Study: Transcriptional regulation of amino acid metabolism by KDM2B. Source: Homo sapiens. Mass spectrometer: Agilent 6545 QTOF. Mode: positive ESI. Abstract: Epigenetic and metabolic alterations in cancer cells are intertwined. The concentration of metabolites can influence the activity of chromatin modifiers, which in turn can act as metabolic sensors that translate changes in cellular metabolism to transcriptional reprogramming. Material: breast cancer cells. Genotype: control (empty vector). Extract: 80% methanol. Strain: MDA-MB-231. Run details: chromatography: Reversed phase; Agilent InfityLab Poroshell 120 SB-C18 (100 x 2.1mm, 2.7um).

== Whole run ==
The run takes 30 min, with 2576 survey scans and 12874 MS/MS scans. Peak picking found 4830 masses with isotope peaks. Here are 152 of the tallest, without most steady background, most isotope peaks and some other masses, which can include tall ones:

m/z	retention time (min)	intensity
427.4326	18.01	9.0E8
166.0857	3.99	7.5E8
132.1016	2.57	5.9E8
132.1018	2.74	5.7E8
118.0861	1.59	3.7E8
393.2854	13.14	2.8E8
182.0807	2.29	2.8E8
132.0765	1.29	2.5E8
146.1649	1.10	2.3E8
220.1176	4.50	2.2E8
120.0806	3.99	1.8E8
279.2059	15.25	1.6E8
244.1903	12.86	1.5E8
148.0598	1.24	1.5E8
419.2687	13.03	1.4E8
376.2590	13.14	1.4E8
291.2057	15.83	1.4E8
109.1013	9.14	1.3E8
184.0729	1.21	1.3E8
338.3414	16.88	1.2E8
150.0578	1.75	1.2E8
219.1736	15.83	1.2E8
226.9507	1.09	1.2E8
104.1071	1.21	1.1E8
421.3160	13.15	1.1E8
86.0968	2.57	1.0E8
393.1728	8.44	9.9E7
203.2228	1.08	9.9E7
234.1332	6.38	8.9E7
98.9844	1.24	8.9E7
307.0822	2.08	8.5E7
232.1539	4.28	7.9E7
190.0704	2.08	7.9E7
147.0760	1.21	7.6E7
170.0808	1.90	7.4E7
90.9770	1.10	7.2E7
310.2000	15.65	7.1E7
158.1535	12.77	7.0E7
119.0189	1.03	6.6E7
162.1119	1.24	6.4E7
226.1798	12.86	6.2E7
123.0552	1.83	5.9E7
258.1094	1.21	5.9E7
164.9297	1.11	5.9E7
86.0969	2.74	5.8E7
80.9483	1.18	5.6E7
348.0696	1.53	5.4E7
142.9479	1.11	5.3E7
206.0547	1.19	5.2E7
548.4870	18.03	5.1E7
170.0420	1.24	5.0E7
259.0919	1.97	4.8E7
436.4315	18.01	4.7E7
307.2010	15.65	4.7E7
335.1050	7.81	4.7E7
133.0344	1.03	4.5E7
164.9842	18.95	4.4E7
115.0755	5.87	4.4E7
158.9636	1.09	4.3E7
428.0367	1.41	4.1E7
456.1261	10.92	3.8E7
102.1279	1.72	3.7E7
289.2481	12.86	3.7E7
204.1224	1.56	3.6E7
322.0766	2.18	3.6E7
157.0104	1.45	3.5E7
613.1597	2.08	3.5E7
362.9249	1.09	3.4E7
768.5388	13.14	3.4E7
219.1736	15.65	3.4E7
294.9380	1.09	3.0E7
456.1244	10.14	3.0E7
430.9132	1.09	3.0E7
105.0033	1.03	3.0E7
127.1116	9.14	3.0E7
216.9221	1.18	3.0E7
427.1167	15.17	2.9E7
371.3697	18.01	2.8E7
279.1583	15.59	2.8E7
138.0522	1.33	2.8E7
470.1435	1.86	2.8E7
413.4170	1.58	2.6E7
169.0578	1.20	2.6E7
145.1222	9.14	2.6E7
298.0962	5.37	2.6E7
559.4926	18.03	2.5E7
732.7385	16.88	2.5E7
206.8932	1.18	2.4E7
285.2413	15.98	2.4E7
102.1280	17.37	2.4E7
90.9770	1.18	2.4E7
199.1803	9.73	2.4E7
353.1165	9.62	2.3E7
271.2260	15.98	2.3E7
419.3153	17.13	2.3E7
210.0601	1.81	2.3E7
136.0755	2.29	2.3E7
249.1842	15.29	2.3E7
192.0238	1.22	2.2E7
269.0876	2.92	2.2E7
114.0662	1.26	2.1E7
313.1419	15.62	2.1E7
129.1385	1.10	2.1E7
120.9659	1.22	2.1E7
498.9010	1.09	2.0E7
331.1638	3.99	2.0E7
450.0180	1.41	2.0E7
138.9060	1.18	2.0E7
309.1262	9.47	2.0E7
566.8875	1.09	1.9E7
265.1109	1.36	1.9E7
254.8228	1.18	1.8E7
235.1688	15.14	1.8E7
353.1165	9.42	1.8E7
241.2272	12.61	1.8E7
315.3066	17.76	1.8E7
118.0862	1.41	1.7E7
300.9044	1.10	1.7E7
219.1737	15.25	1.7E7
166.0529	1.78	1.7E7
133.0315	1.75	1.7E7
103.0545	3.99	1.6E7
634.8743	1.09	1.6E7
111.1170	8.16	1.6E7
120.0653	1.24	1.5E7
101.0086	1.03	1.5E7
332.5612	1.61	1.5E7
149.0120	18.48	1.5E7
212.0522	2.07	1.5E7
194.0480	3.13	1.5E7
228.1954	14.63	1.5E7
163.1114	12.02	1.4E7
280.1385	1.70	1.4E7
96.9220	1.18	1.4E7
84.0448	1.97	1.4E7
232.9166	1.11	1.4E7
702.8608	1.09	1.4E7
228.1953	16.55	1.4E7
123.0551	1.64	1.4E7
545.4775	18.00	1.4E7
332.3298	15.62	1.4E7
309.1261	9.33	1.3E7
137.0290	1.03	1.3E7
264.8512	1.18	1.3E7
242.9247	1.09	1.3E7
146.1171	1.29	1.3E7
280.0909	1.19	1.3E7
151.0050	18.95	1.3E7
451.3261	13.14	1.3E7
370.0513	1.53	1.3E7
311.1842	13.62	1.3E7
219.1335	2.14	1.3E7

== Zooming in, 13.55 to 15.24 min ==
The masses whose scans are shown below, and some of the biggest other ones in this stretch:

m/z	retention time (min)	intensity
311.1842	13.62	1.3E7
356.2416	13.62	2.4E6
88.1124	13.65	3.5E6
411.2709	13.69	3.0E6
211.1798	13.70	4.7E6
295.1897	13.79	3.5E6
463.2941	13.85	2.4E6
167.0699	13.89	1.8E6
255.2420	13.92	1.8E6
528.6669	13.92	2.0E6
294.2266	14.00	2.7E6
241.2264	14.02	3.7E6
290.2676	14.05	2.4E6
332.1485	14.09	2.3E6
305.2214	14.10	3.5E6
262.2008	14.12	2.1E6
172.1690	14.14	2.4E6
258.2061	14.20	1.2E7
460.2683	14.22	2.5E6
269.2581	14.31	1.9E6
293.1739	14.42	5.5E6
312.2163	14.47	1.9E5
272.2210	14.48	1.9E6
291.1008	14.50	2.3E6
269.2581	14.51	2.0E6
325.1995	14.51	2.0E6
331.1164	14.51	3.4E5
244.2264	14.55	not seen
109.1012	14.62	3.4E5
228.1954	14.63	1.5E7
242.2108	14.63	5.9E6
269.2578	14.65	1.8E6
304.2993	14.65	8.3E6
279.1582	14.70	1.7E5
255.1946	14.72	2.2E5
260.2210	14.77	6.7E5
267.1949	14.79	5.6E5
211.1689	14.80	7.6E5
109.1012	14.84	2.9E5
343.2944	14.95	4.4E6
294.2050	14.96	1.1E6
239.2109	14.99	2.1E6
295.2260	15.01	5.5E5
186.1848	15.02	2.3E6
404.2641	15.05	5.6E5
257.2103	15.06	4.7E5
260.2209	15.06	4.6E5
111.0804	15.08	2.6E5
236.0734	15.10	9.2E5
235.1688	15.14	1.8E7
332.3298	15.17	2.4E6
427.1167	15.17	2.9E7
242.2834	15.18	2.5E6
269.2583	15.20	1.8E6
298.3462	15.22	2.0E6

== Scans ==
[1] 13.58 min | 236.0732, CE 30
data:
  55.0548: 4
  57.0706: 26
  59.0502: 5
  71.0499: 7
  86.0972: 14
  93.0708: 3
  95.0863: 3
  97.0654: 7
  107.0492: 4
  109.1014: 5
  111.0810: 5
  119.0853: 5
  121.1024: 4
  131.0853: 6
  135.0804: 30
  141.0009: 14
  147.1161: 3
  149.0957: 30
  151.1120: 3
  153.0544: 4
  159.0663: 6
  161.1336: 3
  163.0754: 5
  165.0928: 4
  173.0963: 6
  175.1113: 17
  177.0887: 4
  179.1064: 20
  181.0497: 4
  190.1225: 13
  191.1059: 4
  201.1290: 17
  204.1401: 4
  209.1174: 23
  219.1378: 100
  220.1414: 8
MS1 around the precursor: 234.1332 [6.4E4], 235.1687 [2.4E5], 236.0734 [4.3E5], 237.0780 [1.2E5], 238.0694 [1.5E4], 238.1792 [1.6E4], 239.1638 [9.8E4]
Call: Tentative composition C12H14NO2S+. A better scan would help confirm this.

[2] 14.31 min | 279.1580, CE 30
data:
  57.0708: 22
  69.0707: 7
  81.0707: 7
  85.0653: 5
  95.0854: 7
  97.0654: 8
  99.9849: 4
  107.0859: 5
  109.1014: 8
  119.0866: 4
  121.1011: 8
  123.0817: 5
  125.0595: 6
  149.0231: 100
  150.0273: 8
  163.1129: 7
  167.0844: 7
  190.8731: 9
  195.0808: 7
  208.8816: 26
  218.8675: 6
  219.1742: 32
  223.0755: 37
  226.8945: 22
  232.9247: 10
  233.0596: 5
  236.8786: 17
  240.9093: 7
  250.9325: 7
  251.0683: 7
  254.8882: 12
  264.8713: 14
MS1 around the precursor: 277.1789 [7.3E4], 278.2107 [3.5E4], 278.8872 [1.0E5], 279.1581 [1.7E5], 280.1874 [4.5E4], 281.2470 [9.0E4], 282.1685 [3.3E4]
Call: Fragments: 149.0231 C8H5O3+, 121.1011 C9H13+, 109.1014 C8H13+, 97.0654 C6H9O+, 69.0707 C5H9+, 57.0708 C4H9+. Composition C16H23O4+; not identified further. Confidence 0.99. Likely class: Benzene and substituted derivatives.
Structure candidates for C16H22O4 [M+H]+, most likely first:
Dibutyl phthalate, CCCCOC(=O)c1ccccc1C(=O)OCCCC 0.26
Diisobutyl phthalate, CC(C)COC(=O)c1ccccc1C(=O)OCC(C)C 0.03
something else 0.71

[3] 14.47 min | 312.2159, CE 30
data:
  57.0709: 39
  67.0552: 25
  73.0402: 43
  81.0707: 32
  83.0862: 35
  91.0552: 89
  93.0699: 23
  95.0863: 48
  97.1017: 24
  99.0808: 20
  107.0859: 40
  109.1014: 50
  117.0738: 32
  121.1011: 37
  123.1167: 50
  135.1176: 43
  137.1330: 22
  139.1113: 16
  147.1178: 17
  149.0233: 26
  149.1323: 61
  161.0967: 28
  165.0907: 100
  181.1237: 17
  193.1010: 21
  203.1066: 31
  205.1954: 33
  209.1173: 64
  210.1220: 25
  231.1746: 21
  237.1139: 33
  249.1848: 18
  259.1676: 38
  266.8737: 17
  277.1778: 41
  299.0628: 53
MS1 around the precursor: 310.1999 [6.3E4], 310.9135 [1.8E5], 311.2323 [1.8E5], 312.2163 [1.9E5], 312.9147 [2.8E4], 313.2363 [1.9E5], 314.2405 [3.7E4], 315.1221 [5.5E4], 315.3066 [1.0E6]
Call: Tentative composition C17H30NO4+. Confidence 0.83.

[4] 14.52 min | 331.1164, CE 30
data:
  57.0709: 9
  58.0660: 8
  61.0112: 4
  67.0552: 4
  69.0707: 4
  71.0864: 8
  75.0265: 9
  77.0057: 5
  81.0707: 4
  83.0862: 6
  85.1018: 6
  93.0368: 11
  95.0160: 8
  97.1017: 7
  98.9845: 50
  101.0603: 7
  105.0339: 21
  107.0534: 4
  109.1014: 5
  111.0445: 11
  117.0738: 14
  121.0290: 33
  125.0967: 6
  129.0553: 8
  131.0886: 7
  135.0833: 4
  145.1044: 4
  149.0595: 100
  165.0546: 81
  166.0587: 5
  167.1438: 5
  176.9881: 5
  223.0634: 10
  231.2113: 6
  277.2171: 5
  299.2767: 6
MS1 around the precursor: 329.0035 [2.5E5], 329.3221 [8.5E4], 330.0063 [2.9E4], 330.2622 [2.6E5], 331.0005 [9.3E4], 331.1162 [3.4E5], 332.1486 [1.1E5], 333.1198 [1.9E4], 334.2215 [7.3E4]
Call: Ion C18H19O6+, likely [M+H]+ of C18H18O6; structure open. Confidence 0.95.
Structure candidates for C18H18O6 [M+H]+, most likely first:
O=C(OCCOCCOC(=O)c1ccc(O)cc1)c1ccccc1 (in silico) 0.07
O=C(OCCOCCOC(=O)c1ccccc1O)c1ccccc1 (in silico) 0.03
something else 0.90

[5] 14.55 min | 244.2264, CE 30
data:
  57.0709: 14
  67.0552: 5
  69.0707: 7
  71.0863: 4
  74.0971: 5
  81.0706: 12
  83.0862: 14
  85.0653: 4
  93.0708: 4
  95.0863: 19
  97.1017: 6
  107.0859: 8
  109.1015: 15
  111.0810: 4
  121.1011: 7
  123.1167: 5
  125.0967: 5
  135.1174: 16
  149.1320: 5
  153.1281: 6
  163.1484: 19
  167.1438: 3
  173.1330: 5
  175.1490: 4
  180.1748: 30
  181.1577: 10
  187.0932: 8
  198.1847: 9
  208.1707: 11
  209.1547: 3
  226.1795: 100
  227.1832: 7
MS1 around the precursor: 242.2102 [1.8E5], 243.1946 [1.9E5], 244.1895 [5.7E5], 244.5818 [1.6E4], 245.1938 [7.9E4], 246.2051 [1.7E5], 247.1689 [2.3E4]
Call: Ion C14H30NO2+, likely [M+H]+ of C14H29NO2; structure open. Some main peaks are unassigned, so the spectrum may be mixed.

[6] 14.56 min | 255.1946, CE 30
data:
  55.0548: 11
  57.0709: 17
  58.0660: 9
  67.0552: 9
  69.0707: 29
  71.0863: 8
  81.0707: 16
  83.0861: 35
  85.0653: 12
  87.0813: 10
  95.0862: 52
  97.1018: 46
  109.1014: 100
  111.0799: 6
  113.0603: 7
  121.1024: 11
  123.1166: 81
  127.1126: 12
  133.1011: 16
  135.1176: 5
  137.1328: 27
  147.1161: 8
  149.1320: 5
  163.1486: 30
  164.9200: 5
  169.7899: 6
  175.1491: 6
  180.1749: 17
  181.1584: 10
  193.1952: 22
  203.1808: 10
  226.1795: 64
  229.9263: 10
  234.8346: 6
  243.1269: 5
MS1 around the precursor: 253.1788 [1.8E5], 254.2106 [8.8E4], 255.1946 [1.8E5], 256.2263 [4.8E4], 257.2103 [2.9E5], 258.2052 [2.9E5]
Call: Assigned product ions: 123.1166 C9H15+, 109.1014 C8H13+. Ion C15H27O3+, likely [M+H]+ of C15H26O3; structure open. Confidence 0.84.

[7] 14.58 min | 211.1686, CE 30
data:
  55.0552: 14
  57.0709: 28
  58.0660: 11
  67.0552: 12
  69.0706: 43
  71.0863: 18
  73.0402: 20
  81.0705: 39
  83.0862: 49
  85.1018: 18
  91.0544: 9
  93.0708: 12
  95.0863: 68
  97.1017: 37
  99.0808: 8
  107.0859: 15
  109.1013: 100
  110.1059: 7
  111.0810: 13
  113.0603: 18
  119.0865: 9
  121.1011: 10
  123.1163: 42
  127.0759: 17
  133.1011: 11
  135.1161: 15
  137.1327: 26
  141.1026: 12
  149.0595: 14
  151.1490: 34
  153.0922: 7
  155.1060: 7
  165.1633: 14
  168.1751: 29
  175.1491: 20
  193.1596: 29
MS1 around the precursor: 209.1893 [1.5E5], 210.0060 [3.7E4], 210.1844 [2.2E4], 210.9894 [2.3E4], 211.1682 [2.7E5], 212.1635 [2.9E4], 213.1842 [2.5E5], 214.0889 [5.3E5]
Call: Composition C13H23O2+; not identified further. Confidence 0.98.

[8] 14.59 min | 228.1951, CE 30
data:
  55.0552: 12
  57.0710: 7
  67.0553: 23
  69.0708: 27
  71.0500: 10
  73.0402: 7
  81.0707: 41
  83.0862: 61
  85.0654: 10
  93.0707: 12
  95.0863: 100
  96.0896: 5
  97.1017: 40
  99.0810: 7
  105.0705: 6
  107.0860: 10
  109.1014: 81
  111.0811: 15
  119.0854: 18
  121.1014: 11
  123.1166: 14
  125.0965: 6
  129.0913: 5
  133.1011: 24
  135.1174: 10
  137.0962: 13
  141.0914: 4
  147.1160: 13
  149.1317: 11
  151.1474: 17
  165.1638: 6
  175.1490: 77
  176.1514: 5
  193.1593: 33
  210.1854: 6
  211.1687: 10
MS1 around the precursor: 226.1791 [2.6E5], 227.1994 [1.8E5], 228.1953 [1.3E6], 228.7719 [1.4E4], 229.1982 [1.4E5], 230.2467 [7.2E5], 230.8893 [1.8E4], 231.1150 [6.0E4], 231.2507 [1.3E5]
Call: Composition C13H26NO2+; not identified further. Confidence 1.00. Likely class: Fatty Acyls.

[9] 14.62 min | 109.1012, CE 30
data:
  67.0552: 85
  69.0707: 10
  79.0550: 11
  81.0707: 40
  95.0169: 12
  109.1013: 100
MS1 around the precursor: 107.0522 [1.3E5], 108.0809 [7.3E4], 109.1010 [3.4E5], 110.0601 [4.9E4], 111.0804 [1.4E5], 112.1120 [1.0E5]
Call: Composition C8H13+; not identified further. Confidence 0.95.

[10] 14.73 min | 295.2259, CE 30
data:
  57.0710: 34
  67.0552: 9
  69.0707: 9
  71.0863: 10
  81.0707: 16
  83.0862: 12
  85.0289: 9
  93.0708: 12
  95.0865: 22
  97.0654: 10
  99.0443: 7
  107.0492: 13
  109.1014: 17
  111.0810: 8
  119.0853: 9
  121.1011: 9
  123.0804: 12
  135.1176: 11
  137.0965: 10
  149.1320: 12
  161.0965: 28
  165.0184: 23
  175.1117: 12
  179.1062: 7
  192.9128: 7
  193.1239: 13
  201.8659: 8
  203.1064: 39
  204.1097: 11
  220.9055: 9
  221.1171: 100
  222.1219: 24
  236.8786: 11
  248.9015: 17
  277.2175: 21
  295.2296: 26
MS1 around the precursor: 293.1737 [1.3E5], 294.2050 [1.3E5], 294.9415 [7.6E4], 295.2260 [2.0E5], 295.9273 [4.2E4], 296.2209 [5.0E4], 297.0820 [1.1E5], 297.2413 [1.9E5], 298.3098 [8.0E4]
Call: Neutral losses: H2O to 277.2175. Ion C18H31O3+, likely [M+H]+ of C18H30O3; structure open.

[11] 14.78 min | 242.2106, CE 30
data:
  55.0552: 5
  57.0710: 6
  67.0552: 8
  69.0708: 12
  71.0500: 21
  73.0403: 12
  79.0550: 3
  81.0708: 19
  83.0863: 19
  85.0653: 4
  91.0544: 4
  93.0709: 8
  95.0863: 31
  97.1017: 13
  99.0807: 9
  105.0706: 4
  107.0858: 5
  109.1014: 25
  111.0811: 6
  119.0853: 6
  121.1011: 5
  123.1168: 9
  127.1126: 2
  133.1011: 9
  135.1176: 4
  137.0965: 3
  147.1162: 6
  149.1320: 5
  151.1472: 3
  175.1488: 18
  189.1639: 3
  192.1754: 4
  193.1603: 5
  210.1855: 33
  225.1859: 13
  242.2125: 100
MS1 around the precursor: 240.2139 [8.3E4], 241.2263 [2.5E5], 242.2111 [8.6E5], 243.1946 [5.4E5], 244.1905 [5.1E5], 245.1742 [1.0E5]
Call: Fragment formulas: 210.1855 C13H24NO+, 109.1014 C8H13+, 95.0863 C7H11+. Composition C14H28NO2+; not identified further. Confidence 1.00.

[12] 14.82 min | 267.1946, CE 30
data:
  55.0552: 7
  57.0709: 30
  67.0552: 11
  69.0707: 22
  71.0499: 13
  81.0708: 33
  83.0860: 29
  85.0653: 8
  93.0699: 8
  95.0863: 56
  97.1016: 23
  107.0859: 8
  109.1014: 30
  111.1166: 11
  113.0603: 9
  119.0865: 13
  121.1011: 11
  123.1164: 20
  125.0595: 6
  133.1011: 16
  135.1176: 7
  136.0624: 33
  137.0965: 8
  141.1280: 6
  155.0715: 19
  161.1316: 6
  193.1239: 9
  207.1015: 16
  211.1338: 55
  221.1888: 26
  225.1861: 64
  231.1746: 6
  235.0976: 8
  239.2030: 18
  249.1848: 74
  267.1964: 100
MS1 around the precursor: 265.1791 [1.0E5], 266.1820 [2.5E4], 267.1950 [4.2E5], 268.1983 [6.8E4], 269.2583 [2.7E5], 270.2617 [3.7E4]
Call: Fragments: 249.1848 C16H25O2+, 225.1861 C14H25O2+, 211.1338 C12H19O3+, 109.1014 C8H13+, 95.0863 C7H11+, 81.0708 C6H9+. Composition C16H27O3+; not identified further. Confidence 0.99.

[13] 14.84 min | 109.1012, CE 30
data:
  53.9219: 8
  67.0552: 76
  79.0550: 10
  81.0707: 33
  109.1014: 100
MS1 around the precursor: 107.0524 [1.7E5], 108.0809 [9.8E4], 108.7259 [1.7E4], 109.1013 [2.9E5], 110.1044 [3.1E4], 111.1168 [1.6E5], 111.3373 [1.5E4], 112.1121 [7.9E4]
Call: Peaks explained: 81.0707 C6H9+, 79.0550 C6H7+, 67.0552 C5H7+. Composition C8H13+; not identified further. Confidence 1.00.

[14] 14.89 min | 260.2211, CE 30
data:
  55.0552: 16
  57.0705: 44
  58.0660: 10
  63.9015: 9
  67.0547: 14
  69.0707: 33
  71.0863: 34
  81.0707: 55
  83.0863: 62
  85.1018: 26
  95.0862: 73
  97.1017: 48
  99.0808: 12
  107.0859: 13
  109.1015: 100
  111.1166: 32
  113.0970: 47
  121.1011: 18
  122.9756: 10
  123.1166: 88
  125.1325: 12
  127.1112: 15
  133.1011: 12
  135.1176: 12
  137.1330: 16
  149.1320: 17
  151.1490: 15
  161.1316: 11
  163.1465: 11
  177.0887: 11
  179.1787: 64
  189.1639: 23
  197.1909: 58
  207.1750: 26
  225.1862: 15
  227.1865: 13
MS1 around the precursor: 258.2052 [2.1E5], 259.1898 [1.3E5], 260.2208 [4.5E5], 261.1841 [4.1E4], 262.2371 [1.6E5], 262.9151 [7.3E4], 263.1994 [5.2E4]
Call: Peaks explained: 197.1909 C13H25O+, 123.1166 C9H15+, 109.1015 C8H13+, 95.0862 C7H11+, 83.0863 C6H11+, 81.0707 C6H9+. Ion C14H30NO3+, likely [M+NH4]+ of C14H26O3; structure open. Confidence 0.98.

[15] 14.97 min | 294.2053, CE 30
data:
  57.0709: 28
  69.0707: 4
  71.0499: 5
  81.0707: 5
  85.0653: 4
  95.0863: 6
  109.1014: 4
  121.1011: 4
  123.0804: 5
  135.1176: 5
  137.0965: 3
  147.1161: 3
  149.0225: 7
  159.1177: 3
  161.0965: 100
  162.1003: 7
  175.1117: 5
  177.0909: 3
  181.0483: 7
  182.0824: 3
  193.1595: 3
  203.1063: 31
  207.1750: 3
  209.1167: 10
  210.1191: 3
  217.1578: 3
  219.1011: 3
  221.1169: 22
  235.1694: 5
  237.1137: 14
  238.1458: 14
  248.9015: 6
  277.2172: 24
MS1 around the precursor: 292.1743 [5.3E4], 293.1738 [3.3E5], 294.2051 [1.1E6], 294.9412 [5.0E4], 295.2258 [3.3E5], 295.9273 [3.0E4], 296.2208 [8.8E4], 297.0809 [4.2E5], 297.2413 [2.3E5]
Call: Composition C17H28NO3+; not identified further. Another ion of the same compound would help confirm this. Confidence 0.97.

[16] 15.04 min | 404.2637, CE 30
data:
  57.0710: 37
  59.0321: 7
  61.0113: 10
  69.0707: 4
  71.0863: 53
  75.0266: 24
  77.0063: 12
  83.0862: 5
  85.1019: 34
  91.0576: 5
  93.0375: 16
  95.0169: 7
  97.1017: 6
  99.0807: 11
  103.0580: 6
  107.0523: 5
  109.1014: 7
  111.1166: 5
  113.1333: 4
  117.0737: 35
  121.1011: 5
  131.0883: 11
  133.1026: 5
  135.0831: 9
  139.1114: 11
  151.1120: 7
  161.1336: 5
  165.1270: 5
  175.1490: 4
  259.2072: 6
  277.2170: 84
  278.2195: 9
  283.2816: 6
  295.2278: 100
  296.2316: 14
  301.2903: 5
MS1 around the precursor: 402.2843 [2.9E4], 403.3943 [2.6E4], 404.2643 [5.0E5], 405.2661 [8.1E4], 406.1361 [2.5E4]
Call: By mass alone: 151.1120 C10H15O+, 109.1014 C8H13+, 99.0807 C6H11O+, 97.1017 C7H13+, 85.1019 C6H13+.

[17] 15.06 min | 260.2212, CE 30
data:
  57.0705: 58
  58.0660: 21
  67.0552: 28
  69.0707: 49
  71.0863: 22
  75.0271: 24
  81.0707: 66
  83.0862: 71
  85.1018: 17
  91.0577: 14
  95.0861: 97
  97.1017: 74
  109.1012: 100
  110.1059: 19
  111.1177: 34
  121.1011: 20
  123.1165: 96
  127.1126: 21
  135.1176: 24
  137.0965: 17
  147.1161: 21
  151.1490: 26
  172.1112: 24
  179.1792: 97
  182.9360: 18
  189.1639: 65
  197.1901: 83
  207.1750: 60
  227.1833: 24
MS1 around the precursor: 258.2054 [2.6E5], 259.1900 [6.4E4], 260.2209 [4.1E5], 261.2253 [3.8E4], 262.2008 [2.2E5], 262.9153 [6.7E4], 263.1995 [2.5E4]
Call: Composition C14H30NO3+; not identified further. Confidence 1.00.

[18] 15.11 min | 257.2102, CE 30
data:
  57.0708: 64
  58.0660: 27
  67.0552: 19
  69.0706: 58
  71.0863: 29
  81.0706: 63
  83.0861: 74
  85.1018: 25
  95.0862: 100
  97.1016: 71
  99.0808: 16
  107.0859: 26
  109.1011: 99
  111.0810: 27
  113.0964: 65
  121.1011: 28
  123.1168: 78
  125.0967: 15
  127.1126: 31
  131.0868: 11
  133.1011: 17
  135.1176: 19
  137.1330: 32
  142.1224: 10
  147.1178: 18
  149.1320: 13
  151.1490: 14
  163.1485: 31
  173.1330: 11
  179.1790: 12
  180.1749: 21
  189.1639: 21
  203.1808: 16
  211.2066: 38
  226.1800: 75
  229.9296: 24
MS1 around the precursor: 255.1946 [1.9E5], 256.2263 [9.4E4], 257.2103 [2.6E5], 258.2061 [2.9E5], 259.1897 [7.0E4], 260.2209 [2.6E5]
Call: Ion C15H29O3+, likely [M+H]+ of C15H28O3; structure open. Confidence 0.93.

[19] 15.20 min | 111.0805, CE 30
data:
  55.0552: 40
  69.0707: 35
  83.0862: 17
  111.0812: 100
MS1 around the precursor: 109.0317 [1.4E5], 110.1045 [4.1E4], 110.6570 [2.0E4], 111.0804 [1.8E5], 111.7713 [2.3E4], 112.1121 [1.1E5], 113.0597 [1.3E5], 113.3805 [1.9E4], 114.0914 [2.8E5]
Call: Fragments: 69.0707 C5H9+, 55.0552 C4H7+. Composition C7H11O+; not identified further. Possibly formed in the source. Confidence 0.99.

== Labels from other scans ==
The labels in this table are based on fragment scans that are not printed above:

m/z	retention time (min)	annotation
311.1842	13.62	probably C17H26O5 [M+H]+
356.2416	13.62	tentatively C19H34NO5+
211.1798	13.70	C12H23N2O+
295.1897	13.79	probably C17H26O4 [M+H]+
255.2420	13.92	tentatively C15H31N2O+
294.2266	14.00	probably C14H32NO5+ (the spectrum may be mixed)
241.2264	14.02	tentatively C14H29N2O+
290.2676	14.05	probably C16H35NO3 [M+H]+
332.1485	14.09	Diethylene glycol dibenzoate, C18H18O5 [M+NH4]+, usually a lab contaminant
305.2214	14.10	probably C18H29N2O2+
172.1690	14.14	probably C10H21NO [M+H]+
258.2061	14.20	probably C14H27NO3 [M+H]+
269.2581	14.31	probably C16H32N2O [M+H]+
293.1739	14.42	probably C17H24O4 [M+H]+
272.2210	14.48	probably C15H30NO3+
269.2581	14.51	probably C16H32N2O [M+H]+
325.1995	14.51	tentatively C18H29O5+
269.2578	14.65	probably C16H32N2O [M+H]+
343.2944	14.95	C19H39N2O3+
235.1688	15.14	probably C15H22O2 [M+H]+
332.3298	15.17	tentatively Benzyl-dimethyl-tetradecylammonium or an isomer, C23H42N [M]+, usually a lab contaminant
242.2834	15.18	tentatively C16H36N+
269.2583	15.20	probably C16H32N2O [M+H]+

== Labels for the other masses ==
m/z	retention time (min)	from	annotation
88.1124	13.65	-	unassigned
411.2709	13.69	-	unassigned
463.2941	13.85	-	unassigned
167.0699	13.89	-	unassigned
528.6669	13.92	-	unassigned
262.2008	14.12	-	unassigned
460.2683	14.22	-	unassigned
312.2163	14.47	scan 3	tentatively C17H30NO4+
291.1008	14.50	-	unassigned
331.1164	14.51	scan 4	probably C18H18O6 [M+H]+
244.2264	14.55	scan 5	probably C14H29NO2 [M+H]+ (the spectrum may be mixed) (not in the survey scan, so doubtful)
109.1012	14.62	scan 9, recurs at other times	C8H13+ (perhaps background, or a peak's tail)
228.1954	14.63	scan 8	C13H26NO2+
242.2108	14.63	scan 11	C14H28NO2+
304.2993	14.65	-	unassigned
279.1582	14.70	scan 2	C16H23O4+
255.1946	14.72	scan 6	probably C15H26O3 [M+H]+
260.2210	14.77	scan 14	probably C14H26O3 [M+NH4]+
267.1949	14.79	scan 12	C16H27O3+
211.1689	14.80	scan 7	C13H23O2+
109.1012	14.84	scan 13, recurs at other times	C8H13+ (perhaps background, or a peak's tail)
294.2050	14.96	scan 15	probably C17H28NO3+
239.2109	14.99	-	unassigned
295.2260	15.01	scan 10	probably C18H30O3 [M+H]+
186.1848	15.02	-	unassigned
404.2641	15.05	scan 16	unassigned
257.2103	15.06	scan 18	probably C15H28O3 [M+H]+
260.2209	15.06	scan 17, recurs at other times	C14H30NO3+ (perhaps background, or a peak's tail)
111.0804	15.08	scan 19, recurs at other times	C7H11O+ (perhaps background, or a peak's tail)
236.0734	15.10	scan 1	tentatively C12H14NO2S+
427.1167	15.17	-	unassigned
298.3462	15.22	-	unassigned